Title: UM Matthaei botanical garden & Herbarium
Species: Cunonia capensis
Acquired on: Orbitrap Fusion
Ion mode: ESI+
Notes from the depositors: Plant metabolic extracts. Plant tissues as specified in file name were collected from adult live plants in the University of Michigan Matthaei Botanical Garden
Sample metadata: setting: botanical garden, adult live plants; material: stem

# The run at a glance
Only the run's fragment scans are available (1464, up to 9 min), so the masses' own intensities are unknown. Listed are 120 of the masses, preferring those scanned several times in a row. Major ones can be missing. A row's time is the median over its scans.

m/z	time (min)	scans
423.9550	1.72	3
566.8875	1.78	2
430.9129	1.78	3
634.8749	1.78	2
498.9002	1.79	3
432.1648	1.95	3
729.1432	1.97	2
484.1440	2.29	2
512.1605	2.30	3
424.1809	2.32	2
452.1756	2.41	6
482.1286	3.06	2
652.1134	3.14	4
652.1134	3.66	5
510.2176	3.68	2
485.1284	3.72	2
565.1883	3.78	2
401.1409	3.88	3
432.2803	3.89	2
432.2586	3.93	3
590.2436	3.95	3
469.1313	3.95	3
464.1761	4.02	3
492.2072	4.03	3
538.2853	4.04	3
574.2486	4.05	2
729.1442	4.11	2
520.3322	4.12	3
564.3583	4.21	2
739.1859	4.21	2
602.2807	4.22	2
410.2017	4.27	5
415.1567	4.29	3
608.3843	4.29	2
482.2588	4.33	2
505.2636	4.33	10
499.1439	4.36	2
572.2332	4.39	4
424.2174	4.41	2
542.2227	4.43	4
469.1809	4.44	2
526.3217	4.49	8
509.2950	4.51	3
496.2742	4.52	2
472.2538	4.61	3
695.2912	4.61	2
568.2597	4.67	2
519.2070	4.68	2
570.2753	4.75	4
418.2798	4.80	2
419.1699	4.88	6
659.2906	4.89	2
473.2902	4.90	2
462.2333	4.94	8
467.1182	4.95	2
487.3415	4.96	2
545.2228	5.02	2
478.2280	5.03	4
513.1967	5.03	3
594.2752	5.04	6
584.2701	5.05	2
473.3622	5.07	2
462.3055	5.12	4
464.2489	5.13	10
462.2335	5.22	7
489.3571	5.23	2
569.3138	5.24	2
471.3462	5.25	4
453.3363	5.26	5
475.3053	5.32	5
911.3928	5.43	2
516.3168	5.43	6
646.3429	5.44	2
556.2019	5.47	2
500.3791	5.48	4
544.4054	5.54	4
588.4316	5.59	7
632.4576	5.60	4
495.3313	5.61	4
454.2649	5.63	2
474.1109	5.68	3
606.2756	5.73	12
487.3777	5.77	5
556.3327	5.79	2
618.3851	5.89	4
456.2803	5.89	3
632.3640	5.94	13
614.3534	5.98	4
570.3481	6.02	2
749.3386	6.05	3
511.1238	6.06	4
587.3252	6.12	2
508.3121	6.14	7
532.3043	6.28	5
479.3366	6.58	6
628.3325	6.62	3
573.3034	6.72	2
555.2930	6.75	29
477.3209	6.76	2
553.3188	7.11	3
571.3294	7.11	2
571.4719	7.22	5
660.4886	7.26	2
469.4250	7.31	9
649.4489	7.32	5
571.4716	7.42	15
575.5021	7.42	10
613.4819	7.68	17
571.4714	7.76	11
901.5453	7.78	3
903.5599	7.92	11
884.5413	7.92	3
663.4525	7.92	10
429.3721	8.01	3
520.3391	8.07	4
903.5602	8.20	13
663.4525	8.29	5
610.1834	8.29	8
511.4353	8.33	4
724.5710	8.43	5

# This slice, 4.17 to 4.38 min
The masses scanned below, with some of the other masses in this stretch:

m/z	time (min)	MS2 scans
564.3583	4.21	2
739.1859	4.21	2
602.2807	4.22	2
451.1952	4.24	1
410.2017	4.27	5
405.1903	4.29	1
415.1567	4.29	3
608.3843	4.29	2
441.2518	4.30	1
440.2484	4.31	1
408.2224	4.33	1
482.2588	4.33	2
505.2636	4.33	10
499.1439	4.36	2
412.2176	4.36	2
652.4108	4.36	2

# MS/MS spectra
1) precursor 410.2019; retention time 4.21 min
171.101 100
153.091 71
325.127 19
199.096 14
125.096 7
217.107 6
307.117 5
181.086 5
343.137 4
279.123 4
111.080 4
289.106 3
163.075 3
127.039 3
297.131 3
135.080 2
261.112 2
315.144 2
Likely formula C17H28O10 ([M+NH4]+, ion C17H32NO10+).
Peak assignments:
111.080 C7H11O+
125.096 C8H13O+
153.091 C9H13O2+
171.101 C9H15O3+
181.086 C10H13O3+
199.096 C10H15O4+
217.107 C10H17O5+ (loss of C7H15NO5)
279.123 C15H19O5+
307.117 C16H19O6+
325.127 C16H21O7+

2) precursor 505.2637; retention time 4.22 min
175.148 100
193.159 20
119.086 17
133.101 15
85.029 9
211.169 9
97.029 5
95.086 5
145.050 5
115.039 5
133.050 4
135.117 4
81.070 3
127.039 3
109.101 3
Ion formula C24H41O11+; adduct and structure open.
Peak assignments:
85.029 C4H5O2+
95.086 C7H11+
97.029 C5H5O2+
115.039 C5H7O3+
119.086 C9H11+
133.050 C5H9O4+
133.101 C10H13+
145.050 C6H9O4+
175.148 C13H19+
193.159 C13H21O+
211.169 C13H23O2+

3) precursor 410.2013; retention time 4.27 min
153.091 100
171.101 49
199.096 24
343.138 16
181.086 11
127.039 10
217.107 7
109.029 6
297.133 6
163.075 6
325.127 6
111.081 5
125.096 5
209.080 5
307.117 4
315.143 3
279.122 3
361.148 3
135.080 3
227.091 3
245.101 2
Likely formula C17H28O10 ([M+NH4]+, ion C17H32NO10+).
Peak assignments:
109.029 C6H5O2+
111.081 C7H11O+
125.096 C8H13O+
127.039 C6H7O3+
153.091 C9H13O2+
163.075 C10H11O2+
171.101 C9H15O3+
181.086 C10H13O3+
199.096 C10H15O4+
209.080 C11H13O4+
217.107 C10H17O5+ (loss of C7H15NO5)
297.133 C15H21O6+
343.138 C16H23O8+

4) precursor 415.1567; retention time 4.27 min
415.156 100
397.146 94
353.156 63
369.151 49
Elutes with scan 1, and together they fit one molecule, C17H28O10, as [M+NH4]+ there and [M+Na]+ here. That would make the ion C17H28NaO10+.
Peak assignments:
353.156 C16H26NaO7+ (loss of CH2O3)
369.151 C16H26NaO8+ (loss of CH2O2)
397.146 C17H26NaO9+ (loss of H2O)
415.156 C17H28NaO10+ precursor
Possible structures for C17H28O10 [M+Na]+ (probability):
12% C=CC(C)(C)OC1OC(COC(=O)CC(C)(O)CC(=O)O)C(O)C(O)C1O (in silico)
4% CC(C)=CCOC1OC(COC(=O)CC(C)(O)CC(=O)O)C(O)C(O)C1O (in silico)
84% not listed

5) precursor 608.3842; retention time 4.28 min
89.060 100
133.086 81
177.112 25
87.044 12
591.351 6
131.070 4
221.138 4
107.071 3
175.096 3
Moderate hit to HO-PEG13-OH, OCCOCCOCCOCCOCCOCCOCCOCCOCCOCCOCCOCCOCCO; C26H54O14 as [M+NH4]+. The formula is firmer than the structure.
Peak assignments:
87.044 C4H7O2+
89.060 C4H9O2+
133.086 C6H13O3+
177.112 C8H17O4+
221.138 C10H21O5+

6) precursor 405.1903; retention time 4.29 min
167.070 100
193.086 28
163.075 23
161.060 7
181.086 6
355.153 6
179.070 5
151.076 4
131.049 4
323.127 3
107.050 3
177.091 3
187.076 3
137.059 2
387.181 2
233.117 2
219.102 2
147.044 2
Ion formula C22H29O7+; adduct and structure open.
Peak assignments:
131.049 C9H7O+
151.076 C9H11O2+
161.060 C10H9O2+
163.075 C10H11O2+
167.070 C9H11O3+
179.070 C10H11O3+
181.086 C10H13O3+
193.086 C11H13O3+

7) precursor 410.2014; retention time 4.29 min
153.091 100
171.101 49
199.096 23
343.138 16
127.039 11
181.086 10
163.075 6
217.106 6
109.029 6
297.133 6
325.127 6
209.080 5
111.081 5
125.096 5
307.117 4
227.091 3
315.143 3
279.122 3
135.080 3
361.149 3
Likely formula C17H28O10 ([M+NH4]+, ion C17H32NO10+).
Peak assignments:
109.029 C6H5O2+
111.081 C7H11O+
125.096 C8H13O+
127.039 C6H7O3+
153.091 C9H13O2+
163.075 C10H11O2+
171.101 C9H15O3+
181.086 C10H13O3+
199.096 C10H15O4+
209.080 C11H13O4+
217.106 C10H17O5+ (loss of C7H15NO5)
297.133 C15H21O6+
325.127 C16H21O7+
343.138 C16H23O8+

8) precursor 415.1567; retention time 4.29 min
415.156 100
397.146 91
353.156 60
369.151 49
Elutes with scan 1, and together they fit one molecule, C17H28O10, as [M+NH4]+ there and [M+Na]+ here. So this ion is probably C17H28NaO10+.
Peak assignments:
353.156 C16H26NaO7+ (loss of CH2O3)
369.151 C16H26NaO8+ (loss of CH2O2)
397.146 C17H26NaO9+ (loss of H2O)
415.156 C17H28NaO10+ precursor
Possible structures for C17H28O10 [M+Na]+ (probability):
12% C=CC(C)(C)OC1OC(COC(=O)CC(C)(O)CC(=O)O)C(O)C(O)C1O (in silico)
4% CC(C)=CCOC1OC(COC(=O)CC(C)(O)CC(=O)O)C(O)C(O)C1O (in silico)
84% not listed

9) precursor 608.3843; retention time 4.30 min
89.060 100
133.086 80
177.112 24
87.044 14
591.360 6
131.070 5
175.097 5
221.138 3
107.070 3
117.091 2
[M+NH4]+ of C26H54O14. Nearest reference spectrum HO-PEG13-OH, C(COCCOCCOCCO)OCCOCCOCCOCCOCCOCCOCCOCCOCCO; the fit is partial, so an isomer is as likely.
Peak assignments:
87.044 C4H7O2+
89.060 C4H9O2+
117.091 C6H13O2+
133.086 C6H13O3+
177.112 C8H17O4+
221.138 C10H21O5+

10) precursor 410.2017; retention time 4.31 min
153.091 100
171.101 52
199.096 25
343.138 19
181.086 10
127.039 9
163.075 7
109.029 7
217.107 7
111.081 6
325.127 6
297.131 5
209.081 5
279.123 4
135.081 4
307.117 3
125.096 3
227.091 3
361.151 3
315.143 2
Likely formula C17H28O10 ([M+NH4]+, ion C17H32NO10+).
Peak assignments:
109.029 C6H5O2+
111.081 C7H11O+
127.039 C6H7O3+
153.091 C9H13O2+
163.075 C10H11O2+
171.101 C9H15O3+
181.086 C10H13O3+
199.096 C10H15O4+
209.081 C11H13O4+
217.107 C10H17O5+ (loss of C7H15NO5)
325.127 C16H21O7+
343.138 C16H23O8+

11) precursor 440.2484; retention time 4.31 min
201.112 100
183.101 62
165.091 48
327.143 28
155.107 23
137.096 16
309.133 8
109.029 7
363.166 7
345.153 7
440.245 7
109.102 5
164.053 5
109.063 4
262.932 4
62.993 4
Best ion formula, uncertain: C19H38NO10+. Another ion of the same compound would help confirm this.
Peak assignments:
109.029 C6H5O2+
109.102 C8H13+
137.096 C9H13O+
155.107 C9H15O2+
165.091 C10H13O2+
183.101 C10H15O3+
201.112 C10H17O4+
309.133 C16H21O6+
327.143 C16H23O7+
363.166 C16H27O9+
440.245 C19H38NO10+ precursor

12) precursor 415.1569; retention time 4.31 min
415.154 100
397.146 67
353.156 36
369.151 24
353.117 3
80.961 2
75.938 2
Comes out with scan 1, and the two masses fit one molecule, C17H28O10, as [M+NH4]+ there and [M+Na]+ here. From this scan alone: Neutral losses: H2O to 397.146, CH2O2 to 369.151. Ranked ion formulas (unconfirmed): C17H28NaO10+ 0.63. Top candidate: [M+Na]+ of C17H28O10. Under C17H28NaO10+: assigned ions: 397.146 C17H26NaO9+, 369.151 C16H26NaO8+, 353.156 C16H26NaO7+.

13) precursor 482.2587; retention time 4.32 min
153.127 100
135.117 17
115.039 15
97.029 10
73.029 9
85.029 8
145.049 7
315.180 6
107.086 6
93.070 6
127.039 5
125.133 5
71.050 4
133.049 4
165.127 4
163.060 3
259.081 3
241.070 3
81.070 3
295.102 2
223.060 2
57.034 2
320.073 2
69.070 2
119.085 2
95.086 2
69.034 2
Likely formula C21H36O11 ([M+NH4]+, ion C21H40NO11+).
Peak assignments:
71.050 C4H7O+
73.029 C3H5O2+
85.029 C4H5O2+
93.070 C7H9+
97.029 C5H5O2+
107.086 C8H11+
115.039 C5H7O3+
125.133 C9H17+
127.039 C6H7O3+
133.049 C5H9O4+
135.117 C10H15+
145.049 C6H9O4+
153.127 C10H17O+
315.180 C16H27O6+ (loss of C5H13NO5)

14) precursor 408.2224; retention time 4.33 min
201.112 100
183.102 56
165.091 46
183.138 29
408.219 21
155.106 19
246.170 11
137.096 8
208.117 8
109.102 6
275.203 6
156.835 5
Likely formula C18H30O9 ([M+NH4]+, ion C18H34NO9+). This scan alone may not settle the call.
Peak assignments:
109.102 C8H13+
137.096 C9H13O+
155.106 C9H15O2+
165.091 C10H13O2+
183.102 C10H15O3+
183.138 C11H19O2+
201.112 C10H17O4+
246.170 C12H24NO4+ (loss of C6H10O5)
408.219 C18H34NO9+ precursor

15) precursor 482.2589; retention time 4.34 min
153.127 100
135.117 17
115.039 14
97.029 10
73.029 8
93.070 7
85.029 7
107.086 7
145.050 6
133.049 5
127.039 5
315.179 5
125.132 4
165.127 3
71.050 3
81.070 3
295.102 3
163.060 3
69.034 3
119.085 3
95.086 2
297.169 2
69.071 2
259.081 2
Level 3: related to the [M+NH4]+ ion of a known compound, CC(O)C=CC1C(C)CC(OC2OC(COC3OCC(O)(CO)C3O)C(O)C(O)C2O)CC1(C)C, with -C3H6 (-42.0470 Da). 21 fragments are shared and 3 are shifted. So [M+NH4]+ of C21H36O11. The formula is firmer than the structure.
Peak assignments:
69.034 C4H5O+
69.071 C5H9+
81.070 C6H9+
85.029 C4H5O2+
93.070 C7H9+
95.086 C7H11+
97.029 C5H5O2+
107.086 C8H11+
115.039 C5H7O3+
127.039 C6H7O3+
133.049 C5H9O4+
135.117 C10H15+
145.050 C6H9O4+
153.127 C10H17O+
163.060 C6H11O5+
259.081 C11H15O7+
295.102 C11H19O9+ (loss of C10H21NO2)

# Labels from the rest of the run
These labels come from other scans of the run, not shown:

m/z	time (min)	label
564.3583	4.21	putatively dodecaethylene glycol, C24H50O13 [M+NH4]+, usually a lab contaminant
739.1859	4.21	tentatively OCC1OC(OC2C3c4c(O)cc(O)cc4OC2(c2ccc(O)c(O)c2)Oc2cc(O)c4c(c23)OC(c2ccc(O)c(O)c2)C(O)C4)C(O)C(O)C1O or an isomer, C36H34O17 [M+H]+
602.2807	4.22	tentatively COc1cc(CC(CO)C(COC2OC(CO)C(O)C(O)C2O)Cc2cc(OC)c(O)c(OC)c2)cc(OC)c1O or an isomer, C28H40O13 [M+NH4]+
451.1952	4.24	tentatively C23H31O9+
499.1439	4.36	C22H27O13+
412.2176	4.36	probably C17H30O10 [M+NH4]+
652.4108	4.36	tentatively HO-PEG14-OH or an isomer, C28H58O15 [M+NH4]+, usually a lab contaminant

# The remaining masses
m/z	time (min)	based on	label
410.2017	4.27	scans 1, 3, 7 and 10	probably C17H28O10 [M+NH4]+
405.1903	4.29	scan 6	C22H29O7+
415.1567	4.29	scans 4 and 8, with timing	probably [M+Na]+ of the molecule that gives 410.2017 (C17H28O10)
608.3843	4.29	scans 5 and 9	tentatively HO-PEG13-OH or an isomer, C26H54O14 [M+NH4]+, usually a lab contaminant
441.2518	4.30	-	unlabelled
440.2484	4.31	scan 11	tentatively C19H38NO10+
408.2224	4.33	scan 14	probably C18H30O9 [M+NH4]+
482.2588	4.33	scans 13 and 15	probably C21H36O11 [M+NH4]+
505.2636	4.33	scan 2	C24H41O11+

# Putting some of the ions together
- At 4.27 min, 2 masses probably come from one molecule, C17H28O10: 410.2017 [M+NH4]+ and 415.1567 [M+Na]+.